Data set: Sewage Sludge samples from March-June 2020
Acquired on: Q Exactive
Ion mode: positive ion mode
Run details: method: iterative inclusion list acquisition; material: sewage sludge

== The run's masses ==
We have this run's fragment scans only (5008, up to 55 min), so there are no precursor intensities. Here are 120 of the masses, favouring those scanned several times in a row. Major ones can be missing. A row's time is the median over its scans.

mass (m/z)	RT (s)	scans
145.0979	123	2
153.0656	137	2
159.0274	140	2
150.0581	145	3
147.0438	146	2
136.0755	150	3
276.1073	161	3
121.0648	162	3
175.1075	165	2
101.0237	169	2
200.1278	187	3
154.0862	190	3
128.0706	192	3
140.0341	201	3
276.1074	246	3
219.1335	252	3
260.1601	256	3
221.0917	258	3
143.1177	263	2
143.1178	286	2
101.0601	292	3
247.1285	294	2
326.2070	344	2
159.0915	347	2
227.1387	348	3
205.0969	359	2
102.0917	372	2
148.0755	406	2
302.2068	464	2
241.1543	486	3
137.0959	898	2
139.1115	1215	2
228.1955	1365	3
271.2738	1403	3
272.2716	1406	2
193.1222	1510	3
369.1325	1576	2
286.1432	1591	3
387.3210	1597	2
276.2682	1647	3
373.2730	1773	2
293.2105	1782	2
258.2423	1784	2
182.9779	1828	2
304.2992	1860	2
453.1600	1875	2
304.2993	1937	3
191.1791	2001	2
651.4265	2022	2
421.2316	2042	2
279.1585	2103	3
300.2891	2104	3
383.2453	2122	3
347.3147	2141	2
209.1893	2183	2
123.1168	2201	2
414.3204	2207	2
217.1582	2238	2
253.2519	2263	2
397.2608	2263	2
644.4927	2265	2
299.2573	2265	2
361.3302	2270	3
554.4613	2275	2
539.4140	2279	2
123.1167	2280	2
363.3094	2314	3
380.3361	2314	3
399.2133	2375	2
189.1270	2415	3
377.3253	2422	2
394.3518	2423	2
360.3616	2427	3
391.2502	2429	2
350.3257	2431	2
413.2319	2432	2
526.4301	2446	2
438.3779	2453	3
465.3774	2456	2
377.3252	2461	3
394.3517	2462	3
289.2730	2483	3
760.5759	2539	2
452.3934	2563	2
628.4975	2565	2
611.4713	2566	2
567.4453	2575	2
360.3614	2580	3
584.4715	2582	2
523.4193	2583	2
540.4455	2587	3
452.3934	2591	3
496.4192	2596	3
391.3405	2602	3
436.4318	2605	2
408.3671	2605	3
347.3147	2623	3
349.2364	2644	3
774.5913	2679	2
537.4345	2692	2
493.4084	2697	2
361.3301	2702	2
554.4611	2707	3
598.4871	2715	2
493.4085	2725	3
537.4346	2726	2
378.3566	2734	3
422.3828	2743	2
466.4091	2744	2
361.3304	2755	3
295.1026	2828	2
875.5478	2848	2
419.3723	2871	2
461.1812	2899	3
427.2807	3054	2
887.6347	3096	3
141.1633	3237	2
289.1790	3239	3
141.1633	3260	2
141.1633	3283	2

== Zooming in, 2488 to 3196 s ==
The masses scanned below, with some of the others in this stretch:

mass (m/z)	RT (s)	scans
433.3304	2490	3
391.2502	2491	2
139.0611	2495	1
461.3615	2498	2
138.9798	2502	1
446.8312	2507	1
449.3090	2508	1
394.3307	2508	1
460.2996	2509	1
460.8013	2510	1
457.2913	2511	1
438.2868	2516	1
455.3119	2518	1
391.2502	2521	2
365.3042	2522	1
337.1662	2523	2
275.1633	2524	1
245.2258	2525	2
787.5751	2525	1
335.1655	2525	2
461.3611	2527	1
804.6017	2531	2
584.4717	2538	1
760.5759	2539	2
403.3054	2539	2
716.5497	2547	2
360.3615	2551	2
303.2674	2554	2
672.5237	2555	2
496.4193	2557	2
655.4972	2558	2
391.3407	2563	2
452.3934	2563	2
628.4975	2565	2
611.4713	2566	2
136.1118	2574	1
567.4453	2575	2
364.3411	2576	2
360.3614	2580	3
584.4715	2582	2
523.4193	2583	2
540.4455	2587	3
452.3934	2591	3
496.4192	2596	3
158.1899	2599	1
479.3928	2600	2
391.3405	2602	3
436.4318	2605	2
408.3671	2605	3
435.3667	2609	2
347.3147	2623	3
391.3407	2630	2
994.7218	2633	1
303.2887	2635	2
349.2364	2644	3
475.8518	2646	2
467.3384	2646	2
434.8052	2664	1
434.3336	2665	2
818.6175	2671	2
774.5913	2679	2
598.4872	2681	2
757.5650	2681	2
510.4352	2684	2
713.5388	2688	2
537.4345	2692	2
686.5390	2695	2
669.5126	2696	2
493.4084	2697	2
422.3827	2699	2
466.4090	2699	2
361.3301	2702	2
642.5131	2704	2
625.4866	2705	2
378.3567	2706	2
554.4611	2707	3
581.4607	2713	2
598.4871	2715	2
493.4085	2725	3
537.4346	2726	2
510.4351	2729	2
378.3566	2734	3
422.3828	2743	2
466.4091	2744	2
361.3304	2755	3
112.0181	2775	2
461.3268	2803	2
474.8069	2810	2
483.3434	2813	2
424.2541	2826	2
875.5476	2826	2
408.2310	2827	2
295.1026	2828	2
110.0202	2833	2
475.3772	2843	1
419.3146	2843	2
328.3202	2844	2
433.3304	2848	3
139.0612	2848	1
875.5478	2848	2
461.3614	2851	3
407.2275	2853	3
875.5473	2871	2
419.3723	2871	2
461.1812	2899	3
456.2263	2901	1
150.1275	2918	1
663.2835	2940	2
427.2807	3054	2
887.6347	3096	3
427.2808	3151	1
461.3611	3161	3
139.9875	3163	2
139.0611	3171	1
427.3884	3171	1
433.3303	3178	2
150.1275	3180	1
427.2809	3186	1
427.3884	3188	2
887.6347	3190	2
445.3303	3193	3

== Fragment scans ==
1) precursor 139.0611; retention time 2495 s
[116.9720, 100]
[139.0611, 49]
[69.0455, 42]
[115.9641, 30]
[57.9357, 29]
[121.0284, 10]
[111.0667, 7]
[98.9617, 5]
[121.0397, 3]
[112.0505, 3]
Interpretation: By mass alone: 111.0667 C4H7N4+. Formula: undetermined. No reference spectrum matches.

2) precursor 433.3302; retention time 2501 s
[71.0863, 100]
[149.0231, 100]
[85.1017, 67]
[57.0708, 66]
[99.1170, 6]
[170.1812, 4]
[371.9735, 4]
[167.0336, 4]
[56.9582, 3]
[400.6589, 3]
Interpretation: C27H45O4+; most likely C27H44O4 as [M+H]+. No structure assigned.
Possible structures for C27H44O4 [M+H]+ (probability): CC(C)CCCCCCCOC(=O)c1ccccc1C(=O)OCCCCCCC(C)C 0.14; 2-O-decyl 1-O-nonyl benzene-1,2-dicarboxylate, CCCCCCCCCCOC(=O)c1ccccc1C(=O)OCCCCCCCCC 0.09; something else 0.77
Fragment ions: 149.0231: C8H5O3+; 99.1170: C7H15+; 85.1017: C6H13+; 71.0863: C5H11+; 57.0708: C4H9+

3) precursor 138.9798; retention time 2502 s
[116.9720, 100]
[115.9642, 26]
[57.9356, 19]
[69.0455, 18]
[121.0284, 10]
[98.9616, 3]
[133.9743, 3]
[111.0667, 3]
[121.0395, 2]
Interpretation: Likely inorganic or metal-containing ion.

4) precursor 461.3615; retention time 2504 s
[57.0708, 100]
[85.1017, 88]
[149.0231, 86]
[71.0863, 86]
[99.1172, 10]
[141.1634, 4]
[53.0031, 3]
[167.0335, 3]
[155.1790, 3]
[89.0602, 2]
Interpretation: Tentatively CC(C)CCCCCCCCOC(=O)c1ccccc1C(=O)OCCCCCCCC(C)C or a related isomer (C29H48O4, [M+H]+). Class: Benzene and substituted derivatives.
Possible structures for C29H48O4 [M+H]+ (probability): CC(C)CCCCCCCCOC(=O)c1ccccc1C(=O)OCCCCCCCC(C)C 0.16; 1-O-decyl 2-O-undecyl benzene-1,2-dicarboxylate, CCCCCCCCCCCOC(=O)c1ccccc1C(=O)OCCCCCCCCCC 0.08; CC(C)CCCCCCCCCCOC(=O)c1ccccc1C(=O)OCCCCCC(C)C 0.05; 1-O-decyl 2-O-(9-methyldecyl) benzene-1,2-dicarboxylate, CCCCCCCCCCOC(=O)c1ccccc1C(=O)OCCCCCCCCC(C)C 0.04; 2-O-(8-methylnonyl) 1-O-undecyl benzene-1,2-dicarboxylate, CCCCCCCCCCCOC(=O)c1ccccc1C(=O)OCCCCCCCC(C)C 0.03; something else 0.64
Fragment ions: 149.0231: C8H5O3+; 141.1634: C10H21+; 99.1172: C7H15+; 85.1017: C6H13+; 71.0863: C5H11+; 57.0708: C4H9+

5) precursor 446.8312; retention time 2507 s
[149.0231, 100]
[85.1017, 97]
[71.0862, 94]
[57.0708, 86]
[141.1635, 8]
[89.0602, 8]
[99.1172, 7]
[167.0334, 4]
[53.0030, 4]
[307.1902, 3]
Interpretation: By mass alone: 99.1172 C7H15+, 89.0602 C4H9O2+, 85.1017 C6H13+. Formula: undetermined. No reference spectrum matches.

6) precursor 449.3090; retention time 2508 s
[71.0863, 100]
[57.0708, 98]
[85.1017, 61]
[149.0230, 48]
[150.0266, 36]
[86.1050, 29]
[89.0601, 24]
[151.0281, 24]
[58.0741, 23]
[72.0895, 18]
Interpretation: By mass alone: 89.0601 C4H9O2+, 85.1017 C6H13+. Commonly read as 89.0601 (polyethylene glycol unit), though other structures fit. Formula: undetermined. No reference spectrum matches.

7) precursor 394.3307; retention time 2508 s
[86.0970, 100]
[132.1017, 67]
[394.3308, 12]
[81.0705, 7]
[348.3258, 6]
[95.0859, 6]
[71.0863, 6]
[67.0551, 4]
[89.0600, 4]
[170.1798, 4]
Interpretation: A weak lead: FA 18:2 amide of leucine, C24H43NO3, [M+H]+.
Fragment ions: 394.3308: C24H44NO3+ precursor; 348.3258: C23H42NO+ (loss of CH2O2); 132.1017: C6H14NO2+; 95.0859: C7H11+; 86.0970: C5H12N+; 81.0705: C6H9+; 71.0863: C5H11+; 67.0551: C5H7+

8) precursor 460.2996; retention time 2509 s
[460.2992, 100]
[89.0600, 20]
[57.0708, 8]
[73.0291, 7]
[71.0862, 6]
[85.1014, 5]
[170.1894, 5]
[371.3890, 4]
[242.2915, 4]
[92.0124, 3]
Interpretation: By mass alone: 89.0600 C4H9O2+, 85.1014 C6H13+. Commonly read as 89.0600 (polyethylene glycol unit), though other structures fit. Formula: undetermined. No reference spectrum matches.

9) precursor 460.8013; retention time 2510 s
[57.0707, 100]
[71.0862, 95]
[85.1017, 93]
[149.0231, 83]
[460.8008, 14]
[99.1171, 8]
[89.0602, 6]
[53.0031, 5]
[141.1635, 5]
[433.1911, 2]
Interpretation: By mass alone: 99.1171 C7H15+, 89.0602 C4H9O2+, 85.1017 C6H13+. Formula: undetermined. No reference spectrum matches.

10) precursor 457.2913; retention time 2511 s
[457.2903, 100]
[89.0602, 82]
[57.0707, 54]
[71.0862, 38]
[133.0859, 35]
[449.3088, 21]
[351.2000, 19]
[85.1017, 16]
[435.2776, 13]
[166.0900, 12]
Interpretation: By mass alone: 133.0859 C6H13O3+, 89.0602 C4H9O2+, 85.1017 C6H13+, 71.0862 C5H11+. Commonly read as 133.0859 (polyethylene glycol unit), 89.0602 (polyethylene glycol unit), though other structures fit. Formula: undetermined. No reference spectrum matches.

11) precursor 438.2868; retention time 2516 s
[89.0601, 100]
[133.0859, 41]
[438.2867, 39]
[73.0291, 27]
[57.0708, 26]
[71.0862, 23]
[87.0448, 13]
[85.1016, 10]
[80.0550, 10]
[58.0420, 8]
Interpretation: By mass alone: 133.0859 C6H13O3+, 89.0601 C4H9O2+, 85.1016 C6H13+. Commonly read as 133.0859 (polyethylene glycol unit), 89.0601 (polyethylene glycol unit), though other structures fit. Formula: undetermined. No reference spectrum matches.

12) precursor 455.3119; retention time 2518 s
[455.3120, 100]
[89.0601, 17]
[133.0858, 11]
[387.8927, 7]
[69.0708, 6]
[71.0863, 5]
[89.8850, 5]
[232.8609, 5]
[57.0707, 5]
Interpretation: Tentatively CCCCCCCCCCOC(=O)c1ccccc1C(=O)OCCC(C)CC(C)(C)C or a related isomer (C27H44O4, [M+Na]+). This ion alone may not settle the call.
Fragment ions: 455.3120: C27H44NaO4+ precursor; 71.0863: C5H11+; 69.0708: C5H9+; 57.0707: C4H9+

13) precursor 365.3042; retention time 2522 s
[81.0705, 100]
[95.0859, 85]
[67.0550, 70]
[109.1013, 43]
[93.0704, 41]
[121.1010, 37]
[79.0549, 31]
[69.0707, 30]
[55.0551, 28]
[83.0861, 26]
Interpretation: A weak lead: MG 20:2, C23H42O4, [M+H-H2O]+.
Fragment ions: 121.1010: C9H13+; 109.1013: C8H13+; 95.0859: C7H11+; 93.0704: C7H9+; 83.0861: C6H11+; 81.0705: C6H9+; 79.0549: C6H7+; 69.0707: C5H9+; 67.0550: C5H7+; 55.0551: C4H7+

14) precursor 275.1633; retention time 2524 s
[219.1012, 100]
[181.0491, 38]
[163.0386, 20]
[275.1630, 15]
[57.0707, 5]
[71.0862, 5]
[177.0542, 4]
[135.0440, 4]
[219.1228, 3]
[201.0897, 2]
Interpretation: Tentative composition C17H23O3+.
Possible structures for C17H22O3 [M+H]+ (probability): Nervogenic acid, CC(C)=CCc1cc(C(=O)O)cc(CC=C(C)C)c1O 0.13; something else 0.87
Fragment ions: 275.1630: C17H23O3+ precursor; 219.1012: C13H15O3+ (loss of C4H8); 177.0542: C10H9O3+ (loss of C7H14); 163.0386: C9H7O3+; 135.0440: C8H7O2+; 71.0862: C5H11+; 57.0707: C4H9+

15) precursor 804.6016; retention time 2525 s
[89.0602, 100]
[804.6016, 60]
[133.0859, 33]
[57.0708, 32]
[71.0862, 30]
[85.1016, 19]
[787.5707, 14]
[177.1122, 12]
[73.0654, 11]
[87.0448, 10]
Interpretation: Tentatively CCCCCCCCCCCCCCOCCOCCOCCOCCOCCOCCOCCOCCOCCOCCOCCOCCOCCO or a related isomer (C40H82O14, [M+NH4]+).
Fragment ions: 804.6016: C40H86NO14+ precursor; 177.1122: C8H17O4+; 133.0859: C6H13O3+; 89.0602: C4H9O2+; 87.0448: C4H7O2+; 85.1016: C6H13+; 73.0654: C4H9O+; 71.0862: C5H11+; 57.0708: C4H9+

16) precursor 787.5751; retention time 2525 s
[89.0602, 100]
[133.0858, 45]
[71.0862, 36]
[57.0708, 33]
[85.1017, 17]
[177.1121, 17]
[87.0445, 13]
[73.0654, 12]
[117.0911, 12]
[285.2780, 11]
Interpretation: Tentatively CCCCCCCCCCCCCCOCCOCCOCCOCCOCCOCCOCCOCCOCCOCCOCCOCCOCCO or a related isomer (C40H82O14, [M+H]+).
Possible structures for C40H82O14 [M+H]+ (probability): CCCCCCCCCCCCCCOCCOCCOCCOCCOCCOCCOCCOCCOCCOCCOCCOCCOCCO 0.41; something else 0.59
Fragment ions: 177.1121: C8H17O4+; 133.0858: C6H13O3+; 117.0911: C6H13O2+; 89.0602: C4H9O2+; 87.0445: C4H7O2+; 85.1017: C6H13+; 73.0654: C4H9O+; 71.0862: C5H11+; 57.0708: C4H9+

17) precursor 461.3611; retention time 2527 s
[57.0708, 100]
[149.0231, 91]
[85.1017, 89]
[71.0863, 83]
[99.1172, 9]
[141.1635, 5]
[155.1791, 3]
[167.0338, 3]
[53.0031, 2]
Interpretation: Tentatively CC(C)CCCCCCCCOC(=O)c1ccccc1C(=O)OCCCCCCCC(C)C or a related isomer (C29H48O4, [M+H]+). Class: Benzene and substituted derivatives.
Possible structures for C29H48O4 [M+H]+ (probability): CC(C)CCCCCCCCOC(=O)c1ccccc1C(=O)OCCCCCCCC(C)C 0.16; 1-O-decyl 2-O-undecyl benzene-1,2-dicarboxylate, CCCCCCCCCCCOC(=O)c1ccccc1C(=O)OCCCCCCCCCC 0.08; CC(C)CCCCCCCCCCOC(=O)c1ccccc1C(=O)OCCCCCC(C)C 0.05; 1-O-decyl 2-O-(9-methyldecyl) benzene-1,2-dicarboxylate, CCCCCCCCCCOC(=O)c1ccccc1C(=O)OCCCCCCCCC(C)C 0.04; 2-O-(8-methylnonyl) 1-O-undecyl benzene-1,2-dicarboxylate, CCCCCCCCCCCOC(=O)c1ccccc1C(=O)OCCCCCCCC(C)C 0.03; something else 0.64
Fragment ions: 149.0231: C8H5O3+; 141.1635: C10H21+; 99.1172: C7H15+; 85.1017: C6H13+; 71.0863: C5H11+; 57.0708: C4H9+

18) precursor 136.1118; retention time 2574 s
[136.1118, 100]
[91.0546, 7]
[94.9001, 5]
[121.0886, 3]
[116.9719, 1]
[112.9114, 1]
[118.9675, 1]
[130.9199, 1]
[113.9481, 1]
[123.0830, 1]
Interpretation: Composition C9H14N+; not identified further.

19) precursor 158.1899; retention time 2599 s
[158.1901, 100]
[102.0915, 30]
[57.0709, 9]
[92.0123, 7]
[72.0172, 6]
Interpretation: Tentative composition C10H24N+. This ion alone may not settle the call.

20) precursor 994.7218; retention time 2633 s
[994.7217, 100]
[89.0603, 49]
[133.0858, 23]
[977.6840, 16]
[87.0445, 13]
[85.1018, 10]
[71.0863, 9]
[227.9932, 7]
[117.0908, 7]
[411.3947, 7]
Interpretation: Tentatively CCCCCCCCCCCCCCCOCCOCCOCCOCCOCCOCCOCCOCCOCCOCCOCCOCCOCCOCCOCCOCCOCCO or a related isomer (C49H100O18, [M+NH4]+). A better scan would help confirm this.
Possible structures for C49H100O18 [M+NH4]+ (probability): CCCCCCCCCCCCCCCOCCOCCOCCOCCOCCOCCOCCOCCOCCOCCOCCOCCOCCOCCOCCOCCOCCO 0.32; something else 0.68
Fragment ions: 994.7217: C49H104NO18+ precursor; 133.0858: C6H13O3+; 117.0908: C6H13O2+; 89.0603: C4H9O2+; 87.0445: C4H7O2+; 85.1018: C6H13+; 71.0863: C5H11+

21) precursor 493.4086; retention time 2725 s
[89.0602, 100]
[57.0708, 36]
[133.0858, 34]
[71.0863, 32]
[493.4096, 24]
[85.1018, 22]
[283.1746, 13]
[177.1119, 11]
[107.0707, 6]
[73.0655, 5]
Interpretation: Tentatively CCCCCCCCCCCCCCCOCCOCCOCCOCCOCCOCCO or a related isomer (C27H56O7, [M+H]+).
Fragment ions: 493.4096: C27H57O7+ precursor; 107.0707: C4H11O3+; 85.1018: C6H13+; 73.0655: C4H9O+; 71.0863: C5H11+; 57.0708: C4H9+

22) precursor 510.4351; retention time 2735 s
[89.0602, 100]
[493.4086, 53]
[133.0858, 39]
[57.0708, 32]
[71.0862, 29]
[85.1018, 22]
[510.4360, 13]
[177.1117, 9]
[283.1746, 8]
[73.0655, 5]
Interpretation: Elutes with scan 21, and the two masses fit one molecule, C27H56O7, as [M+H]+ there and [M+NH4]+ here. Tentatively CCCCCCCCCCCCCCCOCCOCCOCCOCCOCCOCCO or a related isomer (C27H56O7, [M+NH4]+). Class: Organooxygen compounds.
Possible structures for C27H56O7 [M+NH4]+ (probability): CCCCCCCCCCCCCCCOCCOCCOCCOCCOCCOCCO 0.36; CCCCCCCCCCCCOCCOCCOCCOCCOCCOCCOC(C)C 0.05; something else 0.59
Fragment ions: 510.4360: C27H60NO7+ precursor; 85.1018: C6H13+; 73.0655: C4H9O+; 71.0862: C5H11+; 57.0708: C4H9+

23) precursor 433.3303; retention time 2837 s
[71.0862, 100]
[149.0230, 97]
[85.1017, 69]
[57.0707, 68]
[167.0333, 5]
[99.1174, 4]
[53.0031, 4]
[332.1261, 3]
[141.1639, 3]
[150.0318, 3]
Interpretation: C27H45O4+; most likely C27H44O4 as [M+H]+. No structure assigned.
Possible structures for C27H44O4 [M+H]+ (probability): CC(C)CCCCCCCOC(=O)c1ccccc1C(=O)OCCCCCCC(C)C 0.14; 2-O-decyl 1-O-nonyl benzene-1,2-dicarboxylate, CCCCCCCCCCOC(=O)c1ccccc1C(=O)OCCCCCCCCC 0.09; something else 0.77
Fragment ions: 167.0333: C8H7O4+; 149.0230: C8H5O3+; 99.1174: C7H15+; 85.1017: C6H13+; 71.0862: C5H11+; 57.0707: C4H9+

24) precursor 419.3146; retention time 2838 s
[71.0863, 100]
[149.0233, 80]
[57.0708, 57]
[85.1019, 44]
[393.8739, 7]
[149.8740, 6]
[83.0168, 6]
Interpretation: By mass alone: 149.0233 C8H5O3+, 85.1019 C6H13+. Commonly read as 149.0233 (phthalate), though other structures fit. Formula: undetermined. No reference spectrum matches.

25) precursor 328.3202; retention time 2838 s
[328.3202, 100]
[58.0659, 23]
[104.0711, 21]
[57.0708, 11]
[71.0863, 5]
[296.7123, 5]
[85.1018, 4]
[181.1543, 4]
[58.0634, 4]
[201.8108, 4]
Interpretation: C20H42NO2+; most likely C20H41NO2 as [M+H]+. No structure assigned. Class: Carboxylic acids and derivatives.
Possible structures for C20H41NO2 [M+H]+ (probability): carboxymethyl-hexadecyl-dimethylazanium, CCCCCCCCCCCCCCCC[N+](C)(C)CC(=O)[O-] 0.27; something else 0.73
Fragment ions: 328.3202: C20H42NO2+ precursor; 104.0711: C4H10NO2+; 85.1018: C6H13+; 71.0863: C5H11+; 58.0659: C3H8N+; 57.0708: C4H9+

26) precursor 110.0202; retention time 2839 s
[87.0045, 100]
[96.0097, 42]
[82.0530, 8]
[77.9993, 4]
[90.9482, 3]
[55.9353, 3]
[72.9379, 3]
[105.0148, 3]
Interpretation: Likely inorganic or metal-containing ion.

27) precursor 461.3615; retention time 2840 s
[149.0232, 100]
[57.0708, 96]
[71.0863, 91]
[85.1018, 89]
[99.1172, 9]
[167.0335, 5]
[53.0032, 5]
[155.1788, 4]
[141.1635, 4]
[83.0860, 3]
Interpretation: Tentatively CC(C)CCCCCCCCOC(=O)c1ccccc1C(=O)OCCCCCCCC(C)C or a related isomer (C29H48O4, [M+H]+).
Possible structures for C29H48O4 [M+H]+ (probability): CC(C)CCCCCCCCOC(=O)c1ccccc1C(=O)OCCCCCCCC(C)C 0.16; 1-O-decyl 2-O-undecyl benzene-1,2-dicarboxylate, CCCCCCCCCCCOC(=O)c1ccccc1C(=O)OCCCCCCCCCC 0.08; CC(C)CCCCCCCCCCOC(=O)c1ccccc1C(=O)OCCCCCC(C)C 0.05; 1-O-decyl 2-O-(9-methyldecyl) benzene-1,2-dicarboxylate, CCCCCCCCCCOC(=O)c1ccccc1C(=O)OCCCCCCCCC(C)C 0.04; 2-O-(8-methylnonyl) 1-O-undecyl benzene-1,2-dicarboxylate, CCCCCCCCCCCOC(=O)c1ccccc1C(=O)OCCCCCCCC(C)C 0.03; something else 0.64
Fragment ions: 167.0335: C8H7O4+; 155.1788: C11H23+; 149.0232: C8H5O3+; 141.1635: C10H21+; 99.1172: C7H15+; 85.1018: C6H13+; 71.0863: C5H11+; 57.0708: C4H9+; 53.0032: C3HO+

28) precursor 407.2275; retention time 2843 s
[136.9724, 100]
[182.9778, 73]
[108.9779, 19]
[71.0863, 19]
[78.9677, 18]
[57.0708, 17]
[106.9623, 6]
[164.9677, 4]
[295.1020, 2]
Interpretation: C20H39O4S2+; most likely C20H38O4S2 as [M+H]+. No structure assigned.
Possible structures for C20H38O4S2 [M+H]+ (probability): CCCCC(CC)COC(=O)CSSCC(=O)OCC(CC)CCCC 0.40; CC(C)CCCCCOC(=O)CSSCC(=O)OCCCCCC(C)C 0.06; octyl 2-[(2-octoxy-2-oxoethyl)disulfanyl]acetate, CCCCCCCCOC(=O)CSSCC(=O)OCCCCCCCC 0.04; something else 0.50
Fragment ions: 182.9778: C4H7O4S2+; 136.9724: C3H5O2S2+; 108.9779: C2H5OS2+; 106.9623: C2H3OS2+; 78.9677: CH3S2+; 71.0863: C5H11+; 57.0708: C4H9+

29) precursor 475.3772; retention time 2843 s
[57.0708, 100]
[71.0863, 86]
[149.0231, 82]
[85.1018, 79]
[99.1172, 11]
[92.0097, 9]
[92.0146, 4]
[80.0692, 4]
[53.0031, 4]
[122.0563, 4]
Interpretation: C30H51O4+; most likely C30H50O4 as [M+H]+. No structure assigned.
Possible structures for C30H50O4 [M+H]+ (probability): bis(9-methyldecyl) benzene-1,2-dicarboxylate, CC(C)CCCCCCCCOC(=O)c1ccccc1C(=O)OCCCCCCCCC(C)C 0.15; Diundecyl phthalate, CCCCCCCCCCCOC(=O)c1ccccc1C(=O)OCCCCCCCCCCC 0.07; bis(3,7,7-trimethyloctyl) benzene-1,2-dicarboxylate, CC(CCCC(C)(C)C)CCOC(=O)c1ccccc1C(=O)OCCC(C)CCCC(C)(C)C 0.05; something else 0.73
Fragment ions: 149.0231: C8H5O3+; 99.1172: C7H15+; 85.1018: C6H13+; 71.0863: C5H11+; 57.0708: C4H9+

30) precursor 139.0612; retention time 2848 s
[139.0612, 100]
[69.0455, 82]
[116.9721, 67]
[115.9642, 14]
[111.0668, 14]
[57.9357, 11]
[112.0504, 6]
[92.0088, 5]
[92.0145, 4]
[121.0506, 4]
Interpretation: Mass differences fit CO to 111.0668. By mass alone: 112.0504 C4H6N3O+, 111.0668 C4H7N4+. Formula: undetermined. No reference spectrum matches.

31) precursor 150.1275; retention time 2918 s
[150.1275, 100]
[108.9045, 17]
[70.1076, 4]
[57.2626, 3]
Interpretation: Tentative composition C10H16N+. A better scan would help confirm this.

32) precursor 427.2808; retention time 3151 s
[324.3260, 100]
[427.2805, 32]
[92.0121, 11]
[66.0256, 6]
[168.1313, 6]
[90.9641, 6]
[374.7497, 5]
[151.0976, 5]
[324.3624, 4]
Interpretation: Composition C25H40NaO4+; not identified further. This ion alone may not settle the call. Much of the strong signal is not assigned to this ion.

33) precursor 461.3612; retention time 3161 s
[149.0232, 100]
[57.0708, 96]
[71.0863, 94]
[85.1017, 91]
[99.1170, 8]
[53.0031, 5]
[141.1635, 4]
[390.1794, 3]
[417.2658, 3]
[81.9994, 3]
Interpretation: Tentatively CC(C)CCCCCCCCOC(=O)c1ccccc1C(=O)OCCCCCCCC(C)C or a related isomer (C29H48O4, [M+H]+).
Possible structures for C29H48O4 [M+H]+ (probability): CC(C)CCCCCCCCOC(=O)c1ccccc1C(=O)OCCCCCCCC(C)C 0.16; 1-O-decyl 2-O-undecyl benzene-1,2-dicarboxylate, CCCCCCCCCCCOC(=O)c1ccccc1C(=O)OCCCCCCCCCC 0.08; CC(C)CCCCCCCCCCOC(=O)c1ccccc1C(=O)OCCCCCC(C)C 0.05; 1-O-decyl 2-O-(9-methyldecyl) benzene-1,2-dicarboxylate, CCCCCCCCCCOC(=O)c1ccccc1C(=O)OCCCCCCCCC(C)C 0.04; 2-O-(8-methylnonyl) 1-O-undecyl benzene-1,2-dicarboxylate, CCCCCCCCCCCOC(=O)c1ccccc1C(=O)OCCCCCCCC(C)C 0.03; something else 0.64
Fragment ions: 149.0232: C8H5O3+; 99.1170: C7H15+; 85.1017: C6H13+; 71.0863: C5H11+; 57.0708: C4H9+; 53.0031: C3HO+

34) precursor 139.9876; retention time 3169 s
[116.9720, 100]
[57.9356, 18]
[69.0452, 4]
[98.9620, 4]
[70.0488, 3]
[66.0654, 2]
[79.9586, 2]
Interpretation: Likely inorganic or metal-containing ion.

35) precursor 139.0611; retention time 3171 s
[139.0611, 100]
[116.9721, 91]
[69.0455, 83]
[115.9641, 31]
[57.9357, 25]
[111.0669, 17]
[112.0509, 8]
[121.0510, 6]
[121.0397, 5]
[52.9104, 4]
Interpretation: Mass differences fit CO to 111.0669. By mass alone: 121.0510 C5H5N4+, 112.0509 C4H6N3O+, 111.0669 C4H7N4+. Formula: undetermined. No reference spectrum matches.

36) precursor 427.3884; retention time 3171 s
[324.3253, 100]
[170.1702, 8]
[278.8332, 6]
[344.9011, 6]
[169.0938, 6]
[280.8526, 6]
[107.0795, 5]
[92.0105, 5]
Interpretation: Tentative composition C25H51N2O3+.

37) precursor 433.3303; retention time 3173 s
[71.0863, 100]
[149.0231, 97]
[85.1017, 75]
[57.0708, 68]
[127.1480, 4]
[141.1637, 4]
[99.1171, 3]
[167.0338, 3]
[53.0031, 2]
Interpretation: C27H45O4+; most likely C27H44O4 as [M+H]+. No structure assigned.
Possible structures for C27H44O4 [M+H]+ (probability): CC(C)CCCCCCCOC(=O)c1ccccc1C(=O)OCCCCCCC(C)C 0.14; 2-O-decyl 1-O-nonyl benzene-1,2-dicarboxylate, CCCCCCCCCCOC(=O)c1ccccc1C(=O)OCCCCCCCCC 0.09; something else 0.77
Fragment ions: 149.0231: C8H5O3+; 141.1637: C10H21+; 127.1480: C9H19+; 85.1017: C6H13+; 71.0863: C5H11+; 57.0708: C4H9+

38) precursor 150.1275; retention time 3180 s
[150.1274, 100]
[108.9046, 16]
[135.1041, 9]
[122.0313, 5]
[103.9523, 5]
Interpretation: Tentative composition C10H16N+.

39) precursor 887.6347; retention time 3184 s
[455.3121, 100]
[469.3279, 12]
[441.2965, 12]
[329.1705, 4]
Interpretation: Tentative composition C54H88NaO8+.

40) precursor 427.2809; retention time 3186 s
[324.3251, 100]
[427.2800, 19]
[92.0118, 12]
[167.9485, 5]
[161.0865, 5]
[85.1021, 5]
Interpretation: Composition C25H40NaO4+; not identified further. This ion alone may not settle the call. Much of the strong signal is not assigned to this ion.

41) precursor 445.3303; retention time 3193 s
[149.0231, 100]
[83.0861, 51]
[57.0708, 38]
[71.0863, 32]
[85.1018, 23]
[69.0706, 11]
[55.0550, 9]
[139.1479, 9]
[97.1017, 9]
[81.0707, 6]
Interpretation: C28H45O4+; most likely C28H44O4 as [M+H]+. No structure assigned.
Fragment ions: 149.0231: C8H5O3+; 139.1479: C10H19+; 97.1017: C7H13+; 85.1018: C6H13+; 83.0861: C6H11+; 81.0707: C6H9+; 71.0863: C5H11+; 69.0706: C5H9+; 57.0708: C4H9+; 55.0550: C4H7+

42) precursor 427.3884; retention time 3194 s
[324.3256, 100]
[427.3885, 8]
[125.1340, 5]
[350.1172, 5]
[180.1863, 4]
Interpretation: C25H51N2O3+; most likely C25H50N2O3 as [M+H]+. No structure assigned.

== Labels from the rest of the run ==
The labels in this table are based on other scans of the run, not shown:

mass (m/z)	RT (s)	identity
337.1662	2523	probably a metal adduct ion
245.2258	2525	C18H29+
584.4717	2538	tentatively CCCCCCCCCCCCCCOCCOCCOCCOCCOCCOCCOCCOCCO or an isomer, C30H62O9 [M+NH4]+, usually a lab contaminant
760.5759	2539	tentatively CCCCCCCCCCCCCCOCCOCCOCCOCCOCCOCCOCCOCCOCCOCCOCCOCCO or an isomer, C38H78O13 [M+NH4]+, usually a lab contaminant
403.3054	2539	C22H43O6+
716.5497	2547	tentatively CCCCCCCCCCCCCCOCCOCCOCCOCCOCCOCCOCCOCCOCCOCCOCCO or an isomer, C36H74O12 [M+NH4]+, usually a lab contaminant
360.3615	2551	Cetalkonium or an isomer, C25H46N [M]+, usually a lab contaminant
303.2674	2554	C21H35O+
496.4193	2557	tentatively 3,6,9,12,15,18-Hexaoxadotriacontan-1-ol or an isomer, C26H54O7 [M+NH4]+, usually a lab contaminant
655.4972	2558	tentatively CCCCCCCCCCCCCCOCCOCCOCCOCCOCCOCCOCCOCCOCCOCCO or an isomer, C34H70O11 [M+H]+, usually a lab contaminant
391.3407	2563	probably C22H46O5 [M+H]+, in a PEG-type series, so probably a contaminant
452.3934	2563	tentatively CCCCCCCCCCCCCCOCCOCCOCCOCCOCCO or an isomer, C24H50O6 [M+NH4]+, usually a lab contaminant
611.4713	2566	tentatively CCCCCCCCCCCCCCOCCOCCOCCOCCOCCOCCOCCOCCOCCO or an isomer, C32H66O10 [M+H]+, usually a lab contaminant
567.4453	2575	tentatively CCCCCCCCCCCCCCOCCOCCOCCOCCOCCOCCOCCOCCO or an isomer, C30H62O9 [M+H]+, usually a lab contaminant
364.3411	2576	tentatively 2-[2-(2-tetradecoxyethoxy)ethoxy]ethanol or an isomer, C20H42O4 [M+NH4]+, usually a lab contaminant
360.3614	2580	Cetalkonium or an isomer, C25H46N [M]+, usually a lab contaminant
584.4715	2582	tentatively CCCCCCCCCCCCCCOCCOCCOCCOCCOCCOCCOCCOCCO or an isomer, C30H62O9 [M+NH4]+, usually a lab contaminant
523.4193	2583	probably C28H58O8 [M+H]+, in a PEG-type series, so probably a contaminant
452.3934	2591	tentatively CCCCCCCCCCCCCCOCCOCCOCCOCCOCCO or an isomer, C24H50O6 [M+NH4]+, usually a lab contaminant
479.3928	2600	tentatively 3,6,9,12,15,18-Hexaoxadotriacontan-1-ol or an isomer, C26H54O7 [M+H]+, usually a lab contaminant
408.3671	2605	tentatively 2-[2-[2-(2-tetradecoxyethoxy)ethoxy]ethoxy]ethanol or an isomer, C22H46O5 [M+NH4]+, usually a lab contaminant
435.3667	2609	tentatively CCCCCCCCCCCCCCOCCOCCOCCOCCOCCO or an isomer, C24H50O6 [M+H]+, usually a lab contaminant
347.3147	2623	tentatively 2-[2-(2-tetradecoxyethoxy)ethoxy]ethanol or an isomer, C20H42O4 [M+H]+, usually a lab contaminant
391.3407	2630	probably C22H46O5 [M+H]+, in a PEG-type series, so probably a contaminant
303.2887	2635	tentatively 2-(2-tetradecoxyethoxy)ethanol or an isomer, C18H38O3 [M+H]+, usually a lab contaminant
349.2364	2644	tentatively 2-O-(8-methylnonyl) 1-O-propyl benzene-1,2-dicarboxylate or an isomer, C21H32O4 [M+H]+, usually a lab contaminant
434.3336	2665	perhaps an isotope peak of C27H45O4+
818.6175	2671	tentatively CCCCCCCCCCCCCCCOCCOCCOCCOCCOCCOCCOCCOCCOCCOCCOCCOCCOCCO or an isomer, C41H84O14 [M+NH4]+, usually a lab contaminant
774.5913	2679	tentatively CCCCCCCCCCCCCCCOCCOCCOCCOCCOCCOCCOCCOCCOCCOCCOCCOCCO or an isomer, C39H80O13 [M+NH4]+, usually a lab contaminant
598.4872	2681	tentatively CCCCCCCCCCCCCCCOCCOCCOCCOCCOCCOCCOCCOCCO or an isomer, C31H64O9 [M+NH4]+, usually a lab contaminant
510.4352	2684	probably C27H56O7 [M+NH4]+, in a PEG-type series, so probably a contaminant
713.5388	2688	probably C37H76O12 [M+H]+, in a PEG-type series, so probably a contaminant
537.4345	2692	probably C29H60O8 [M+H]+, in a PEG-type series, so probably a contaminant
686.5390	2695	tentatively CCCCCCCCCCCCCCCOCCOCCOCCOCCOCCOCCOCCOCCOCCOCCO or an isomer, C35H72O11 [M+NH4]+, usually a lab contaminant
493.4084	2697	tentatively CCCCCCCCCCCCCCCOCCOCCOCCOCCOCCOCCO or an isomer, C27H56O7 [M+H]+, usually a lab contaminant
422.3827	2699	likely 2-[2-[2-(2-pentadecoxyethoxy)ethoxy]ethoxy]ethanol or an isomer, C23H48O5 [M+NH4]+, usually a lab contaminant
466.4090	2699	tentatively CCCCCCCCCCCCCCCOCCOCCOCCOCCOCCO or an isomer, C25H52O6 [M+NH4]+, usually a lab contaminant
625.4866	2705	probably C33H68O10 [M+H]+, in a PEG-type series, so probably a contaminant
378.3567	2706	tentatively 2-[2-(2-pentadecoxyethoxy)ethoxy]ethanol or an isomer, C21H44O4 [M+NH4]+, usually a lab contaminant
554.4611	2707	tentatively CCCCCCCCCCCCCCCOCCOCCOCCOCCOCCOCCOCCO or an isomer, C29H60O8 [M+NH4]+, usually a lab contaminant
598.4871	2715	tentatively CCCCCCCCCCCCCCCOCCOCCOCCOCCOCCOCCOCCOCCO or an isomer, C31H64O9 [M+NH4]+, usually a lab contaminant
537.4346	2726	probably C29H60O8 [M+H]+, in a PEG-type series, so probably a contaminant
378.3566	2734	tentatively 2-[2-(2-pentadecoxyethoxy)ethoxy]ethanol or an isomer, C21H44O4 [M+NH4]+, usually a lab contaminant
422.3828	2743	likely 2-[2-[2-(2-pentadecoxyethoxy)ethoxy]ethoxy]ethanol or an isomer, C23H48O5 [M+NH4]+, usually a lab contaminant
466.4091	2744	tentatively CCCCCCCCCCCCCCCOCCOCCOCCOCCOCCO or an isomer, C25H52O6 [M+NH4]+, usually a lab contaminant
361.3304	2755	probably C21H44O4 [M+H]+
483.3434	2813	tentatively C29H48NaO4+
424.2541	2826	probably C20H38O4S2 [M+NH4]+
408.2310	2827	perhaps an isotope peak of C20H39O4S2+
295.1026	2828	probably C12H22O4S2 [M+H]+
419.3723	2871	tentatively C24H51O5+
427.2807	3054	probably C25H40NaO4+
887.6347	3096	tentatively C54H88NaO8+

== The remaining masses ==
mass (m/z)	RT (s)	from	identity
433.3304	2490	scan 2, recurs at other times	probably C27H44O4 [M+H]+ (perhaps background, or a peak's tail)
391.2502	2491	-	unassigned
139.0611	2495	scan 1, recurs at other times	unassigned (perhaps background, or a peak's tail)
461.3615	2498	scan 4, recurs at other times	tentatively CC(C)CCCCCCCCOC(=O)c1ccccc1C(=O)OCCCCCCCC(C)C or an isomer, C29H48O4 [M+H]+, usually a lab contaminant (perhaps background, or a peak's tail)
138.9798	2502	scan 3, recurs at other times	probably an inorganic or metal-containing ion (perhaps background, or a peak's tail)
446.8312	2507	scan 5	unassigned
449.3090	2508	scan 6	unassigned
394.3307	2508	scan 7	tentatively FA 18:2 amide of leucine, C24H43NO3 [M+H]+
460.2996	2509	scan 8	unassigned
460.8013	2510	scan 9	unassigned
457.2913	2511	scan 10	unassigned
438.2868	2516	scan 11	unassigned
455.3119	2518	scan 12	tentatively CCCCCCCCCCOC(=O)c1ccccc1C(=O)OCCC(C)CC(C)(C)C or an isomer, C27H44O4 [M+Na]+, usually a lab contaminant
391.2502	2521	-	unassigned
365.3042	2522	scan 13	tentatively MG 20:2, C23H42O4 [M+H-H2O]+
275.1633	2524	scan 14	tentatively C17H23O3+
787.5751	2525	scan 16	tentatively CCCCCCCCCCCCCCOCCOCCOCCOCCOCCOCCOCCOCCOCCOCCOCCOCCOCCO or an isomer, C40H82O14 [M+H]+, usually a lab contaminant
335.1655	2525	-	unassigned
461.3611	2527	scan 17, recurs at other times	tentatively CC(C)CCCCCCCCOC(=O)c1ccccc1C(=O)OCCCCCCCC(C)C or an isomer, C29H48O4 [M+H]+, usually a lab contaminant (perhaps background, or a peak's tail)
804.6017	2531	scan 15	tentatively CCCCCCCCCCCCCCOCCOCCOCCOCCOCCOCCOCCOCCOCCOCCOCCOCCOCCO or an isomer, C40H82O14 [M+NH4]+, usually a lab contaminant
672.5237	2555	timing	probably [M+NH4]+ of the molecule that gives 655.4972 (C34H70O11), usually a lab contaminant
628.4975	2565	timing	probably [M+NH4]+ of the molecule that gives 611.4713 (tentatively CCCCCCCCCCCCCCOCCOCCOCCOCCOCCOCCOCCOCCOCCO or an isomer), usually a lab contaminant
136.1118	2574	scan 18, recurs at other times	probably C9H14N+ (perhaps background, or a peak's tail)
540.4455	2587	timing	probably [M+NH4]+ of the molecule that gives 523.4193 (C28H58O8), in a PEG-type series, so probably a contaminant
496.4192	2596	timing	probably [M+NH4]+ of the molecule that gives 479.3928 (tentatively 3,6,9,12,15,18-Hexaoxadotriacontan-1-ol or an isomer), usually a lab contaminant
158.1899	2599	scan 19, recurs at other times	tentatively C10H24N+ (perhaps background, or a peak's tail)
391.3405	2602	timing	probably [M+H]+ of the molecule that gives 408.3671 (C22H46O5), usually a lab contaminant
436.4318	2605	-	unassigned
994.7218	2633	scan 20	tentatively CCCCCCCCCCCCCCCOCCOCCOCCOCCOCCOCCOCCOCCOCCOCCOCCOCCOCCOCCOCCOCCOCCO or an isomer, C49H100O18 [M+NH4]+, usually a lab contaminant
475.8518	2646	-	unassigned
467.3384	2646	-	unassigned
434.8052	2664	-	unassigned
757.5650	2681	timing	probably [M+H]+ of the molecule that gives 774.5913 (C39H80O13), usually a lab contaminant
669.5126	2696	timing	probably [M+H]+ of the molecule that gives 686.5390 (C35H72O11), usually a lab contaminant
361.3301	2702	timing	probably [M+H]+ of the molecule that gives 378.3567 (tentatively 2-[2-(2-pentadecoxyethoxy)ethoxy]ethanol or an isomer), usually a lab contaminant
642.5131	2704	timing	probably [M+NH4]+ of the molecule that gives 625.4866 (C33H68O10), in a PEG-type series, so probably a contaminant
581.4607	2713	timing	probably [M+H]+ of the molecule that gives 598.4871 (tentatively CCCCCCCCCCCCCCCOCCOCCOCCOCCOCCOCCOCCOCCO or an isomer), usually a lab contaminant
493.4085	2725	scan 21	tentatively CCCCCCCCCCCCCCCOCCOCCOCCOCCOCCOCCO or an isomer, C27H56O7 [M+H]+, usually a lab contaminant
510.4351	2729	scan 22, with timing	probably [M+NH4]+ of the molecule that gives 493.4085 (tentatively CCCCCCCCCCCCCCCOCCOCCOCCOCCOCCOCCO or an isomer), usually a lab contaminant
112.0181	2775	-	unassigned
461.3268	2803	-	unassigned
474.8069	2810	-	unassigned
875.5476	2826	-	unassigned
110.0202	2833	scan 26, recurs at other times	probably an inorganic or metal-containing ion (perhaps background, or a peak's tail)
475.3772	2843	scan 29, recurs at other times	probably C30H50O4 [M+H]+ (perhaps background, or a peak's tail)
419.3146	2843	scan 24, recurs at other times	unassigned (perhaps background, or a peak's tail)
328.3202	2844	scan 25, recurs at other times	probably C20H41NO2 [M+H]+ (perhaps background, or a peak's tail)
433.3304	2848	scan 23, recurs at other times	probably C27H44O4 [M+H]+ (perhaps background, or a peak's tail)
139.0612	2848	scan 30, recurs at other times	unassigned (perhaps background, or a peak's tail)
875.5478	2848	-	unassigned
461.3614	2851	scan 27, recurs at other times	tentatively CC(C)CCCCCCCCOC(=O)c1ccccc1C(=O)OCCCCCCCC(C)C or an isomer, C29H48O4 [M+H]+, usually a lab contaminant (perhaps background, or a peak's tail)
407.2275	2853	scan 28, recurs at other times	probably C20H38O4S2 [M+H]+ (perhaps background, or a peak's tail)
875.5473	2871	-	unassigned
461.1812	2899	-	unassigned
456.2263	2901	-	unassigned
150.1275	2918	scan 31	tentatively C10H16N+
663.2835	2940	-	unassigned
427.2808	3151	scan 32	probably C25H40NaO4+ (the spectrum may be mixed)
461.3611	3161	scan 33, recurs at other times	tentatively CC(C)CCCCCCCCOC(=O)c1ccccc1C(=O)OCCCCCCCC(C)C or an isomer, C29H48O4 [M+H]+, usually a lab contaminant (perhaps background, or a peak's tail)
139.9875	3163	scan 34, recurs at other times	probably an inorganic or metal-containing ion (perhaps background, or a peak's tail)
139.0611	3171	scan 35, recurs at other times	unassigned (perhaps background, or a peak's tail)
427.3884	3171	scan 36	tentatively C25H51N2O3+
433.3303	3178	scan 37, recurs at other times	probably C27H44O4 [M+H]+ (perhaps background, or a peak's tail)
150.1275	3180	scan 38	tentatively C10H16N+
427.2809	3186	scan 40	probably C25H40NaO4+ (the spectrum may be mixed)
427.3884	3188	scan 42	probably C25H50N2O3 [M+H]+
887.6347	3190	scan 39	tentatively C54H88NaO8+
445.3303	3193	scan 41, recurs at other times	probably C28H44O4 [M+H]+ (perhaps background, or a peak's tail)

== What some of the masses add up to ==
- At 2558 s, 2 masses probably come from one molecule, tentatively CCCCCCCCCCCCCCOCCOCCOCCOCCOCCOCCOCCOCCOCCOCCO or an isomer (C34H70O11), usually a lab contaminant: 655.4972 [M+H]+ and 672.5237 [M+NH4]+.
- At 2566 s, 2 masses probably come from one molecule, tentatively CCCCCCCCCCCCCCOCCOCCOCCOCCOCCOCCOCCOCCOCCO or an isomer (C32H66O10), usually a lab contaminant: 611.4713 [M+H]+ and 628.4975 [M+NH4]+.
- At 2583 s, 2 masses probably come from one molecule, C28H58O8, in a PEG-type series, so probably a contaminant: 523.4193 [M+H]+ and 540.4455 [M+NH4]+.
- At 2600 s, 2 masses probably come from one molecule, tentatively 3,6,9,12,15,18-Hexaoxadotriacontan-1-ol or an isomer (C26H54O7), usually a lab contaminant: 479.3928 [M+H]+ and 496.4192 [M+NH4]+.
- At 2605 s, 2 masses probably come from one molecule, tentatively 2-[2-[2-(2-tetradecoxyethoxy)ethoxy]ethoxy]ethanol or an isomer (C22H46O5), usually a lab contaminant: 408.3671 [M+NH4]+ and 391.3405 [M+H]+.
- At 2679 s, 2 masses probably come from one molecule, tentatively CCCCCCCCCCCCCCCOCCOCCOCCOCCOCCOCCOCCOCCOCCOCCOCCOCCO or an isomer (C39H80O13), usually a lab contaminant: 774.5913 [M+NH4]+ and 757.5650 [M+H]+.
- At 2695 s, 2 masses probably come from one molecule, tentatively CCCCCCCCCCCCCCCOCCOCCOCCOCCOCCOCCOCCOCCOCCOCCO or an isomer (C35H72O11), usually a lab contaminant: 686.5390 [M+NH4]+ and 669.5126 [M+H]+.
- At 2705 s, 2 masses probably come from one molecule, C33H68O10, in a PEG-type series, so probably a contaminant: 625.4866 [M+H]+ and 642.5131 [M+NH4]+.
- At 2706 s, 2 masses probably come from one molecule, tentatively 2-[2-(2-pentadecoxyethoxy)ethoxy]ethanol or an isomer (C21H44O4), usually a lab contaminant: 378.3567 [M+NH4]+ and 361.3301 [M+H]+.
- At 2715 s, 2 masses probably come from one molecule, tentatively CCCCCCCCCCCCCCCOCCOCCOCCOCCOCCOCCOCCOCCO or an isomer (C31H64O9), usually a lab contaminant: 598.4871 [M+NH4]+ and 581.4607 [M+H]+.
- At 2725 s, 2 masses probably come from one molecule, tentatively CCCCCCCCCCCCCCCOCCOCCOCCOCCOCCOCCO or an isomer (C27H56O7), usually a lab contaminant: 493.4085 [M+H]+ and 510.4351 [M+NH4]+.